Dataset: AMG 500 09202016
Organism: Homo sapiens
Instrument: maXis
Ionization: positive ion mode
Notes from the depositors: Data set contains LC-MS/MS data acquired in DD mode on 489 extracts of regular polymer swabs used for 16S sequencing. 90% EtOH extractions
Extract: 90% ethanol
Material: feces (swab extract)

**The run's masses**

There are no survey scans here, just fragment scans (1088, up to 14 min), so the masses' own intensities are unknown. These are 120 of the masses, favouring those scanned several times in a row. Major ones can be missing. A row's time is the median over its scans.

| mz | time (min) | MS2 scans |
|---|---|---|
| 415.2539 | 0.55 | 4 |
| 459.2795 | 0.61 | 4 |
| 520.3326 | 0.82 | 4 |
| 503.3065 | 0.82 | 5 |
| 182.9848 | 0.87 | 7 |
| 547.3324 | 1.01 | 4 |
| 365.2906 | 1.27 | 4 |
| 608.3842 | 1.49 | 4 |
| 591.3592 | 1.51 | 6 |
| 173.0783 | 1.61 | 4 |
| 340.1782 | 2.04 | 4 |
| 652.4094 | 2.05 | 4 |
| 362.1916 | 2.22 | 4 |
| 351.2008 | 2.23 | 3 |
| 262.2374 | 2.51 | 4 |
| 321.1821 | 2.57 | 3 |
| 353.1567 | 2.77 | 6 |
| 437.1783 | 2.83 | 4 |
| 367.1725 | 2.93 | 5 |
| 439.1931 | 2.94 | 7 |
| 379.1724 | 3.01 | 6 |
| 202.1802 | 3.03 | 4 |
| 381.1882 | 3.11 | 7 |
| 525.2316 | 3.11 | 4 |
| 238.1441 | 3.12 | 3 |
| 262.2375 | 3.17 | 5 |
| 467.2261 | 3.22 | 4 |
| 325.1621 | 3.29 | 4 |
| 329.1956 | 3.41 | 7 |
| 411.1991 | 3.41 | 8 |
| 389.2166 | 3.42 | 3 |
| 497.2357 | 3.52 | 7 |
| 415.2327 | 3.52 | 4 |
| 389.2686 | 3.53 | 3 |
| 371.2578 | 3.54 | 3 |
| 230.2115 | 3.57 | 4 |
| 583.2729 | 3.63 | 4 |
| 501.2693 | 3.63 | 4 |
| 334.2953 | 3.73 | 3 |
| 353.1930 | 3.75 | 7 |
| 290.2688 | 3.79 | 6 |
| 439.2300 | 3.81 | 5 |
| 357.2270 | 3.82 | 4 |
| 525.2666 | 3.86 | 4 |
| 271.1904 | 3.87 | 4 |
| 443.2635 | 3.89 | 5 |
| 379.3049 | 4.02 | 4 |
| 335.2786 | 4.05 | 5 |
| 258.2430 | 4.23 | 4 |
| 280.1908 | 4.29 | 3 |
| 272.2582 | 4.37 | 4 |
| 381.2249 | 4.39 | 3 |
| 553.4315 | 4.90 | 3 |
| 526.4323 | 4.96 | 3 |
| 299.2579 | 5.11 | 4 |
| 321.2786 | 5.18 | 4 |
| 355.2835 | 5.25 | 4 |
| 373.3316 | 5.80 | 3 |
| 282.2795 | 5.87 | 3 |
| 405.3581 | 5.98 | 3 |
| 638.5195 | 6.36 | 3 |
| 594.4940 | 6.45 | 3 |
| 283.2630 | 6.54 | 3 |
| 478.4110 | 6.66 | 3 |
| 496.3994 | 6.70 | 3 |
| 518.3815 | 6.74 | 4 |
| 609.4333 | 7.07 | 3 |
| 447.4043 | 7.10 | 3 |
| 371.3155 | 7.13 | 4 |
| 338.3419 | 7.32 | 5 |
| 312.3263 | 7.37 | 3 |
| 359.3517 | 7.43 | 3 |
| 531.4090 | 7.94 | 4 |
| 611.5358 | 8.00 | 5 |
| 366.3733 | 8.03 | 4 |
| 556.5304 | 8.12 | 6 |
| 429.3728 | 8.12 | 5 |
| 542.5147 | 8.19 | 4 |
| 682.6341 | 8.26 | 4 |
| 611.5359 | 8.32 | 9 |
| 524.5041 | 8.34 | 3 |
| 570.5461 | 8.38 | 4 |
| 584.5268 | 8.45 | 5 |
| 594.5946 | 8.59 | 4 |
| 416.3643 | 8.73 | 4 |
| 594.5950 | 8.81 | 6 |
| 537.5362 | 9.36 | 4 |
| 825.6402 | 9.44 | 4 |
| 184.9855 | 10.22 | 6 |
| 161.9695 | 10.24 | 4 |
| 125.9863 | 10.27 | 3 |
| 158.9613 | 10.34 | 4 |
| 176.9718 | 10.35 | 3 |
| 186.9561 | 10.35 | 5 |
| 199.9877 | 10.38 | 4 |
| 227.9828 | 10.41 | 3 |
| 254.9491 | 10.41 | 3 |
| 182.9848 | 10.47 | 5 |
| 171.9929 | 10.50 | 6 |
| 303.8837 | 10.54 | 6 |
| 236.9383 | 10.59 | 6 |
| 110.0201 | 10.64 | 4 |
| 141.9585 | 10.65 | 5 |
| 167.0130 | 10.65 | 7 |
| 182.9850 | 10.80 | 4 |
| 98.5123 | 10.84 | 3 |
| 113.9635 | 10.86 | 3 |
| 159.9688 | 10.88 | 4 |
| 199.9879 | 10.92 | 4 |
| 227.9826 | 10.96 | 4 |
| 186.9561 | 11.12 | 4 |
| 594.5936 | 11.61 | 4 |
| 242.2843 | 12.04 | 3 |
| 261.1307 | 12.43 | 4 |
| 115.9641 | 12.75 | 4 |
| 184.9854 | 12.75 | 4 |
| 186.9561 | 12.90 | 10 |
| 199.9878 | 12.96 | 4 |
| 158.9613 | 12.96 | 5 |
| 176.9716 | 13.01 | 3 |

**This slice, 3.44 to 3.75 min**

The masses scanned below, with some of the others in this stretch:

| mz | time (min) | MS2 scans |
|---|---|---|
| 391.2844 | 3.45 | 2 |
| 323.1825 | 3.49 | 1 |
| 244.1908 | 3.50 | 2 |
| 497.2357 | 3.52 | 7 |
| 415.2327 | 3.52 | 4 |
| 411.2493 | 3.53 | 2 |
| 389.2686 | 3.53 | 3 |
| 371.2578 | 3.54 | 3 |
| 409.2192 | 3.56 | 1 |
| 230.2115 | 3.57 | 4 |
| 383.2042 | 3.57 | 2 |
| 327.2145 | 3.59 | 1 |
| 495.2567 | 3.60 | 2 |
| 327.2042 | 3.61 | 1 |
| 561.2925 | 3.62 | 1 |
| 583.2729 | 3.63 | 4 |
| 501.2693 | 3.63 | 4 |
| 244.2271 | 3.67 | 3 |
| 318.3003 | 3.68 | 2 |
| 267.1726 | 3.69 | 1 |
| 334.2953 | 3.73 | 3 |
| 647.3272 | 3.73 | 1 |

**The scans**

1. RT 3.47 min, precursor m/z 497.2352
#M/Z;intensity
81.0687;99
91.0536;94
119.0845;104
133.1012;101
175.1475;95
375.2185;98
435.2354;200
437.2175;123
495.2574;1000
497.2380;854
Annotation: Ion formula probably C23H38NaO10+.

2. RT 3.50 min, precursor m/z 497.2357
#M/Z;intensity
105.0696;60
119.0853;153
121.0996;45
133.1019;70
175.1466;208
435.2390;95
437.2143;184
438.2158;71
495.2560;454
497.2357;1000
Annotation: Ion formula probably C23H38NaO10+. (p = 0.68).
Assigned peaks: m/z 497.2357 precursor; m/z 437.2143 C21H34NaO8+ loss of C2H4O2; m/z 133.1019 C10H13+; m/z 119.0853 C9H11+; m/z 105.0696 C8H9+

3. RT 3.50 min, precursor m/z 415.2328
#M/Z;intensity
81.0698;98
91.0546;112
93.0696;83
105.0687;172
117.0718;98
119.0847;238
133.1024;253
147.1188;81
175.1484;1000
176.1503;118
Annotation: Ion formula probably C21H35O8+. This scan alone may not settle the call. (p = 0.78).
Assigned peaks: m/z 175.1484 C13H19+; m/z 119.0847 C9H11+; m/z 93.0696 C7H9+; m/z 91.0546 C7H7+; m/z 81.0698 C6H9+

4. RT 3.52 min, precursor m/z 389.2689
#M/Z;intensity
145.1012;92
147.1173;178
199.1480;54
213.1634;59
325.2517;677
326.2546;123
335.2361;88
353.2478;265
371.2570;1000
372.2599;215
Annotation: [M+H]+ of C24H36O4; a weak lead is 3,12-Diketocholanic acid, CC(CCC(=O)O)C1CCC2C3CCC4CC(=O)CCC4(C)C3CC(=O)C12C or something close to it. (p = 0.51). Likely class: Steroids and steroid derivatives.
Possible structures for C24H36O4 [M+H]+ (probability): 0.32 3,12-Diketocholanic acid, CC(CCC(=O)O)C1CCC2C3CCC4CC(=O)CCC4(C)C3CC(=O)C12C; 0.05 7,12-Dioxo-5beta-cholan-24-oic acid, CC(CCC(=O)O)C1CCC2C3C(=O)CC4CCCCC4(C)C3CC(=O)C12C; 0.63 something else
Assigned peaks: m/z 371.2570 C24H35O3+ loss of H2O; m/z 353.2478 C24H33O2+ loss of 2 H2O; m/z 335.2361 C24H31O+ loss of 3 H2O; m/z 325.2517 C23H33O+ loss of CH2O2 + H2O; m/z 213.1634 C16H21+ loss of C8H16O4; m/z 199.1480 C15H19+ loss of C9H18O4; m/z 147.1173 C11H15+; m/z 145.1012 C11H13+

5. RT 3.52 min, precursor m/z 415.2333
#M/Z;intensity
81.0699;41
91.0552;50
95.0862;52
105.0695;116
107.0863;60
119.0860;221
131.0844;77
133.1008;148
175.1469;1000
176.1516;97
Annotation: C21H35O8+; most likely C21H34O8 as [M+H]+. No structure assigned.

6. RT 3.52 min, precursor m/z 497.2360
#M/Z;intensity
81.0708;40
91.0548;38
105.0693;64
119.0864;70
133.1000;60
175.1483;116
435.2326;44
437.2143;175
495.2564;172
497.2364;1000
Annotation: Ion formula probably C23H38NaO10+. (p = 0.68).
Assigned peaks: m/z 497.2364 precursor; m/z 437.2143 C21H34NaO8+ loss of C2H4O2; m/z 435.2326 C22H36NaO7+ loss of CH2O3; m/z 175.1483 C13H19+; m/z 119.0864 C9H11+; m/z 105.0693 C8H9+; m/z 91.0548 C7H7+; m/z 81.0708 C6H9+

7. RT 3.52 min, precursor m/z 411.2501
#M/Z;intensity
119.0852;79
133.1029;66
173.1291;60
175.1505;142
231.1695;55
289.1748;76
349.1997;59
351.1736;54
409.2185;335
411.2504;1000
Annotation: Appears at about the same time as scan 4, and the two masses fit one molecule, C24H36O4, as [M+H]+ there and [M+Na]+ here. So this ion is probably C24H36NaO4+.

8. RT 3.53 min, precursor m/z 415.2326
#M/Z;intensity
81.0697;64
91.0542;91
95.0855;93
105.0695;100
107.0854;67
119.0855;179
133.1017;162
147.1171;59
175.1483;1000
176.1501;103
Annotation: C21H35O8+; most likely C21H34O8 as [M+H]+. No structure assigned. (p = 0.89).
Possible structures for C21H34O8 [M+H]+ (probability): 0.11 CC(=O)OC(C)C=CC1=C(C)CC(OC2OC(CO)C(O)C(O)C2O)CC1(C)C (in silico); 0.89 something else
Assigned peaks: m/z 175.1483 C13H19+; m/z 147.1171 C11H15+; m/z 133.1017 C10H13+; m/z 119.0855 C9H11+; m/z 107.0854 C8H11+; m/z 105.0695 C8H9+; m/z 95.0855 C7H11+; m/z 91.0542 C7H7+; m/z 81.0697 C6H9+

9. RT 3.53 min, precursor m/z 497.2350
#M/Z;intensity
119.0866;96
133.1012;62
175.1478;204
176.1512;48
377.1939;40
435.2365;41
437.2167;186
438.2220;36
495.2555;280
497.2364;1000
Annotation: Ion formula probably C23H38NaO10+. (p = 0.68).
Assigned peaks: m/z 497.2364 precursor; m/z 435.2365 C22H36NaO7+ loss of CH2O3; m/z 175.1478 C13H19+; m/z 133.1012 C10H13+

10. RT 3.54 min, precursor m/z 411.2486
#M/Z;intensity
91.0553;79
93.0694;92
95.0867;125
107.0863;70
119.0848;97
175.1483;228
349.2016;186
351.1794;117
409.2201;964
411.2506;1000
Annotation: Elutes with scan 4, and the two masses fit one molecule, C24H36O4, as [M+H]+ there and [M+Na]+ here. That would make the ion C24H36NaO4+.

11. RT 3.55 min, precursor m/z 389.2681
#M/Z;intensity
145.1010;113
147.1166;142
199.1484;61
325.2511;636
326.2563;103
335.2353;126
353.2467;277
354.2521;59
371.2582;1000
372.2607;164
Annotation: [M+H]+ of C24H36O4; a weak lead is 3,12-Diketocholanic acid, CC(CCC(=O)O)C1CCC2C3CCC4CC(=O)CCC4(C)C3CC(=O)C12C or something close to it. (p = 0.51). Likely class: Steroids and steroid derivatives.
Possible structures for C24H36O4 [M+H]+ (probability): 0.32 3,12-Diketocholanic acid, CC(CCC(=O)O)C1CCC2C3CCC4CC(=O)CCC4(C)C3CC(=O)C12C; 0.05 7,12-Dioxo-5beta-cholan-24-oic acid, CC(CCC(=O)O)C1CCC2C3C(=O)CC4CCCCC4(C)C3CC(=O)C12C; 0.63 something else
Assigned peaks: m/z 371.2582 C24H35O3+ loss of H2O; m/z 353.2467 C24H33O2+ loss of 2 H2O; m/z 335.2353 C24H31O+ loss of 3 H2O; m/z 325.2511 C23H33O+ loss of CH2O2 + H2O; m/z 199.1484 C15H19+ loss of C9H18O4; m/z 147.1166 C11H15+; m/z 145.1010 C11H13+

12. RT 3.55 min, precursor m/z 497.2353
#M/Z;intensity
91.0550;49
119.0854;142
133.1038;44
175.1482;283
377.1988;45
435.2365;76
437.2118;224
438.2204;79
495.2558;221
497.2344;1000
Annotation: Ion formula probably C23H38NaO10+. (p = 0.68).
Assigned peaks: m/z 497.2344 precursor; m/z 438.2204 C21H35NaO8+•; m/z 437.2118 C21H34NaO8+ loss of C2H4O2; m/z 435.2365 C22H36NaO7+ loss of CH2O3; m/z 175.1482 C13H19+; m/z 119.0854 C9H11+; m/z 91.0550 C7H7+

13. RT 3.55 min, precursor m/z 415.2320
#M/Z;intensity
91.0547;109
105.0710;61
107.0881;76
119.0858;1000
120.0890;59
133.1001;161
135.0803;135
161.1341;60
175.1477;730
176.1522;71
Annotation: C21H35O8+; most likely C21H34O8 as [M+H]+. No structure assigned. (p = 0.88).
Possible structures for C21H34O8 [M+H]+ (probability): 0.11 CC(=O)OC(C)C=CC1=C(C)CC(OC2OC(CO)C(O)C(O)C2O)CC1(C)C (in silico); 0.89 something else
Assigned peaks: m/z 175.1477 C13H19+; m/z 135.0803 C9H11O+; m/z 133.1001 C10H13+; m/z 119.0858 C9H11+; m/z 91.0547 C7H7+

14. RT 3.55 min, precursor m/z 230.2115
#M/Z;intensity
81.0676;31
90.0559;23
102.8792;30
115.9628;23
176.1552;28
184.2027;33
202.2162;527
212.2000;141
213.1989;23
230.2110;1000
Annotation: C13H28NO2+; most likely C13H27NO2 as [M+H]+. No structure assigned. (p = 0.96).
Assigned peaks: m/z 230.2110 precursor; m/z 212.2000 C13H26NO+ loss of H2O; m/z 202.2162 C12H28NO+ loss of CO; m/z 90.0559 C3H8NO2+ loss of C10H20

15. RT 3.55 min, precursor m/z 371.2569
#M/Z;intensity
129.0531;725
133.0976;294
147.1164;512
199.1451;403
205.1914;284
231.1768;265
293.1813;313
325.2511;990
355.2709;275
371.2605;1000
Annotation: Appears at about the same time as scan 4, and the two masses fit one molecule, C24H36O4, as [M+H]+ there and [M+H-H2O]+ here. So this ion is probably C24H35O3+.

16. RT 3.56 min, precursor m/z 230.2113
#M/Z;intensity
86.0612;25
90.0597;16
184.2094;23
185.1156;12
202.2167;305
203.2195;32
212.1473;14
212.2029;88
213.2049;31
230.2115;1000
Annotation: C13H28NO2+; most likely C13H27NO2 as [M+H]+. No structure assigned. This scan alone may not settle the call. (p = 0.89).
Assigned peaks: m/z 230.2115 precursor; m/z 202.2167 C12H28NO+ loss of CO

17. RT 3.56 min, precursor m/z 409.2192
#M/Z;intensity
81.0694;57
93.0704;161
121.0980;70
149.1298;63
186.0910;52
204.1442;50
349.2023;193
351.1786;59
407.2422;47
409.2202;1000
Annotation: Ion formula probably C20H34NaO7+.

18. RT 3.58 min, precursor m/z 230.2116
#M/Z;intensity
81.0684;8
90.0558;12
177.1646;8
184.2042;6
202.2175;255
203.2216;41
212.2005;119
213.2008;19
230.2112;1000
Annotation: C13H28NO2+; most likely C13H27NO2 as [M+H]+. No structure assigned. (p = 0.98).
Assigned peaks: m/z 230.2112 precursor; m/z 212.2005 C13H26NO+ loss of H2O; m/z 202.2175 C12H28NO+ loss of CO; m/z 90.0558 C3H8NO2+ loss of C10H20

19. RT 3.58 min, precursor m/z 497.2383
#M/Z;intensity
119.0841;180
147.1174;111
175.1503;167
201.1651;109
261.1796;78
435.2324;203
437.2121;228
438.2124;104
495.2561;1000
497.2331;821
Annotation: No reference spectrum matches. No confident formula. Small ions: 147.1174 C11H15+.

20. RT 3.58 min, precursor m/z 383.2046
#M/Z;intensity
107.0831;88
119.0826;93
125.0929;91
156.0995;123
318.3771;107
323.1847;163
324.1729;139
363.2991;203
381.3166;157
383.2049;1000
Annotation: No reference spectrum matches. No confident formula. Precursor loses C2H4O2 to 323.1847.

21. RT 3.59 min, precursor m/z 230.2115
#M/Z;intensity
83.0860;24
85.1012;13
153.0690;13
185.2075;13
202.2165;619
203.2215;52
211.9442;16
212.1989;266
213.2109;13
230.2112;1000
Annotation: C13H28NO2+; most likely C13H27NO2 as [M+H]+. No structure assigned. This scan alone may not settle the call. (p = 0.78).
Possible structures for C13H27NO2 [M+H]+ (probability): 0.13 CCCCCCCNCCCCCC(=O)O; 0.87 something else
Assigned peaks: m/z 230.2112 precursor; m/z 202.2165 C12H28NO+ loss of CO

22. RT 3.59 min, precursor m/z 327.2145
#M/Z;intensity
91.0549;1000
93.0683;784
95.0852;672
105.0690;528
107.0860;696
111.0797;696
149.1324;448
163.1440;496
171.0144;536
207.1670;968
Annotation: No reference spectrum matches. No confident formula. Small ions: 149.1324 C11H17+, 107.0860 C8H11+, 95.0852 C7H11+, 91.0549 C7H7+.

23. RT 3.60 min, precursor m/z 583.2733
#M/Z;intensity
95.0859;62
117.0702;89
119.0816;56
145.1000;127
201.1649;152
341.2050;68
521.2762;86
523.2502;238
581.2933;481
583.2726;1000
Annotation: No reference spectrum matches. No confident formula. Precursor loses C2H4O2 to 523.2502. Small ions: 117.0702 C9H9+, 95.0859 C7H11+.

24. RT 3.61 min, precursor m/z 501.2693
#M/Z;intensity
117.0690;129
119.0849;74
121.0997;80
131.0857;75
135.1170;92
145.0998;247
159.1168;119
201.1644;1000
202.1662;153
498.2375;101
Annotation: C25H41O10+; most likely C25H40O10 as [M+H]+. No structure assigned. (p = 0.78).
Assigned peaks: m/z 201.1644 C15H21+; m/z 159.1168 C12H15+; m/z 135.1170 C10H15+; m/z 131.0857 C10H11+; m/z 119.0849 C9H11+; m/z 117.0690 C9H9+

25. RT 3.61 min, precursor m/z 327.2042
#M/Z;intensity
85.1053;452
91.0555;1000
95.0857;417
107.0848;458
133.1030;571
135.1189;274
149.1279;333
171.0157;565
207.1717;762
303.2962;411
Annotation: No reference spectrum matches. No confident formula. Small ions: 149.1279 C6H17N2O2+, 107.0848 C8H11+, 95.0857 C7H11+.

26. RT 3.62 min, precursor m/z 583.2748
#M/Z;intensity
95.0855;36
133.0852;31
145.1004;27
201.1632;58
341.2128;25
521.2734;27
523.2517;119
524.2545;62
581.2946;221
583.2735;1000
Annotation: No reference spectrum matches. No confident formula. Precursor loses C2H4O2 to 523.2517. Small ions: 145.1004 C11H13+, 95.0855 C7H11+.

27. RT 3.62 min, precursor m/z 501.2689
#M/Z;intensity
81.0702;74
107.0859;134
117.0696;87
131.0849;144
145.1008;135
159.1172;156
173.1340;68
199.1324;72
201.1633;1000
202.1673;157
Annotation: C25H41O10+; most likely C25H40O10 as [M+H]+. No structure assigned. (p = 0.79).
Assigned peaks: m/z 201.1633 C15H21+; m/z 199.1324 C11H19O3+; m/z 159.1172 C12H15+; m/z 145.1008 C11H13+; m/z 131.0849 C10H11+; m/z 117.0696 C9H9+; m/z 107.0859 C8H11+; m/z 81.0702 C6H9+

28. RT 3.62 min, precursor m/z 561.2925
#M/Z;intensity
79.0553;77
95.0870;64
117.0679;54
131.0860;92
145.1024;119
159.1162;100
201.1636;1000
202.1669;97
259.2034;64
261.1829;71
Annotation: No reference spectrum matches. No confident formula. Small ions: 159.1162 C12H15+, 131.0860 C10H11+.

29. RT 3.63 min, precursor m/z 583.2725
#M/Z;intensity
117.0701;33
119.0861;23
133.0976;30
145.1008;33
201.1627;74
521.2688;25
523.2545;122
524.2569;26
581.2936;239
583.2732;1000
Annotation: Ion formula probably C27H44NaO12+. This scan alone may not settle the call.

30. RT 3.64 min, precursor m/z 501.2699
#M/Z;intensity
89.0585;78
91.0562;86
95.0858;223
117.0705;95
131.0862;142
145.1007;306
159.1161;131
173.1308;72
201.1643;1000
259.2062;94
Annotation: Ion formula probably C25H41O10+. (p = 0.88).
Assigned peaks: m/z 259.2062 C18H27O+; m/z 201.1643 C15H21+; m/z 159.1161 C12H15+; m/z 145.1007 C11H13+; m/z 131.0862 C10H11+; m/z 117.0705 C9H9+; m/z 95.0858 C7H11+

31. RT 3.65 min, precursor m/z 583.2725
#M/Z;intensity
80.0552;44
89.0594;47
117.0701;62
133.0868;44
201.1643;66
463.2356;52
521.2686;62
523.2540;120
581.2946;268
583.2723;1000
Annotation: Ion formula probably C27H44NaO12+. (p = 0.60).
Assigned peaks: m/z 583.2723 precursor; m/z 521.2686 C26H42NaO9+ loss of CH2O3; m/z 463.2356 C25H35O8+; m/z 201.1643 C15H21+; m/z 133.0868 C6H13O3+; m/z 117.0701 C9H9+; m/z 89.0594 C4H9O2+

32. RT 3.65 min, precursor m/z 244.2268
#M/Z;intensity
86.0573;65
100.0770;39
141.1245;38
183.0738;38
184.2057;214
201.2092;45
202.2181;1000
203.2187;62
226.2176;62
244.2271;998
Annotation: Ion formula probably C14H30NO2+. This scan alone may not settle the call.

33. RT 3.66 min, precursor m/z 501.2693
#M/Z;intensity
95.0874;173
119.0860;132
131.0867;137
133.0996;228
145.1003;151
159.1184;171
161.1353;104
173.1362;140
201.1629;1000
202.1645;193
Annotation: Ion formula probably C25H41O10+. This scan alone may not settle the call. (p = 0.78).
Assigned peaks: m/z 201.1629 C15H21+; m/z 145.1003 C11H13+; m/z 119.0860 C9H11+

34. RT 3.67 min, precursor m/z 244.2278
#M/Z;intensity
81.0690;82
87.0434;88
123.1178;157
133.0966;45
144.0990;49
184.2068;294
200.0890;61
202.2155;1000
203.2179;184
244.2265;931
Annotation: C14H30NO2+; most likely C14H29NO2 as [M+H]+. No structure assigned. (p = 0.74).
Assigned peaks: m/z 244.2265 precursor; m/z 202.2155 C12H28NO+ loss of C2H2O; m/z 184.2068 C12H26N+ loss of C2H4O2; m/z 123.1178 C9H15+; m/z 87.0434 C4H7O2+ loss of C10H23N; m/z 81.0690 C6H9+

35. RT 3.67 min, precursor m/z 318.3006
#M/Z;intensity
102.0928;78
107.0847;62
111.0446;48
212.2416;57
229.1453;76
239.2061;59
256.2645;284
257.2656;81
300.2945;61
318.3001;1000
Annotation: Ion formula C18H40NO3+; adduct and structure open.

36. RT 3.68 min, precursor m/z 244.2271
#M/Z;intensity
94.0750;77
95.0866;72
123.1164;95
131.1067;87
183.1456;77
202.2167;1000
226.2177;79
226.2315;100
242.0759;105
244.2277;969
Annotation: Ion formula probably C14H30NO2+. This scan alone may not settle the call. (p = 0.73).
Possible structures for C14H29NO2 [M+H]+ (probability): 0.28 N-lauroylethanolamine, CCCCCCCCCCCC(=O)NCCO; 0.72 something else
Assigned peaks: m/z 244.2277 precursor; m/z 226.2177 C14H28NO+ loss of H2O; m/z 202.2167 C12H28NO+ loss of C2H2O; m/z 131.1067 C7H15O2+ loss of C7H15N; m/z 123.1164 C9H15+

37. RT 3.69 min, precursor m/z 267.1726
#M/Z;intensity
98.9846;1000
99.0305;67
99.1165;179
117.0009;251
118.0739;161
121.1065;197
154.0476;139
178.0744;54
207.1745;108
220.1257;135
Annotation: Ion formula probably C12H28O4P+. (p = 0.61).
Possible structures for C12H27O4P [M+H]+ (probability): 0.11 Triisobutyl phosphate, CC(C)COP(=O)(OCC(C)C)OCC(C)C; 0.03 Tributyl phosphate, CCCCOP(=O)(OCCCC)OCCCC; 0.86 something else
Assigned peaks: m/z 99.1165 C7H15+ loss of C5H13O4P; m/z 98.9846 H4O4P+ loss of C12H24

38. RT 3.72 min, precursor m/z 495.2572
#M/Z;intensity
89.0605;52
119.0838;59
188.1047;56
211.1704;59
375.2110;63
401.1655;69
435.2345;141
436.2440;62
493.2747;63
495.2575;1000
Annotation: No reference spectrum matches. No confident formula. Precursor loses C2H4O2 to 435.2345. Small ions: 89.0605 C4H9O2+.

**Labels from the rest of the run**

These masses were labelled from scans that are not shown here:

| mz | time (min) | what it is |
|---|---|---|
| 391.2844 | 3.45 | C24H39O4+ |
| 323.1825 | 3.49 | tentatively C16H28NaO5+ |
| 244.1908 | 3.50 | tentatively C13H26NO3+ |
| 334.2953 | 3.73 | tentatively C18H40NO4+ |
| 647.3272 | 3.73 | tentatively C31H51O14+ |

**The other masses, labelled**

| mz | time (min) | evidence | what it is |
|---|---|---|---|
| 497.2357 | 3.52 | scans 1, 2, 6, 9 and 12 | tentatively C23H38NaO10+ |
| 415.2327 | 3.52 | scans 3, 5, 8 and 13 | probably C21H34O8 [M+H]+ |
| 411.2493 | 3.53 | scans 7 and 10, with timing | probably [M+Na]+ of the molecule that gives 389.2686 (tentatively 3,12-Diketocholanic acid or an isomer) |
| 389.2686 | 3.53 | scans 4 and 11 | tentatively 3,12-Diketocholanic acid or an isomer, C24H36O4 [M+H]+ |
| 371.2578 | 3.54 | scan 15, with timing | probably [M+H-H2O]+ of the molecule that gives 389.2686 (tentatively 3,12-Diketocholanic acid or an isomer) |
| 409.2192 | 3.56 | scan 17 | tentatively C20H34NaO7+ |
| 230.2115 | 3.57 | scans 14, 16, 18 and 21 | probably C13H27NO2 [M+H]+ |
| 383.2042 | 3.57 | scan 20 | no label |
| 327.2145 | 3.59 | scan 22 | no label |
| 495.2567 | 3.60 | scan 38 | no label |
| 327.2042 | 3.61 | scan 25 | no label |
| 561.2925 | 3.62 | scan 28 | no label |
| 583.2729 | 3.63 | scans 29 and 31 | tentatively C27H44NaO12+ |
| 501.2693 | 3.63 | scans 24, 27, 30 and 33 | probably C25H40O10 [M+H]+ |
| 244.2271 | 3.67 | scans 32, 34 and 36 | probably C14H29NO2 [M+H]+ |
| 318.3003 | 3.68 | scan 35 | probably C18H40NO3+ |
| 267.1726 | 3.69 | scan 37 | tentatively C12H28O4P+ |

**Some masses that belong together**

- At 3.53 min, 3 masses probably come from one molecule, tentatively 3,12-Diketocholanic acid or an isomer (C24H36O4): 389.2686 [M+H]+, 411.2493 [M+Na]+ and 371.2578 [M+H-H2O]+.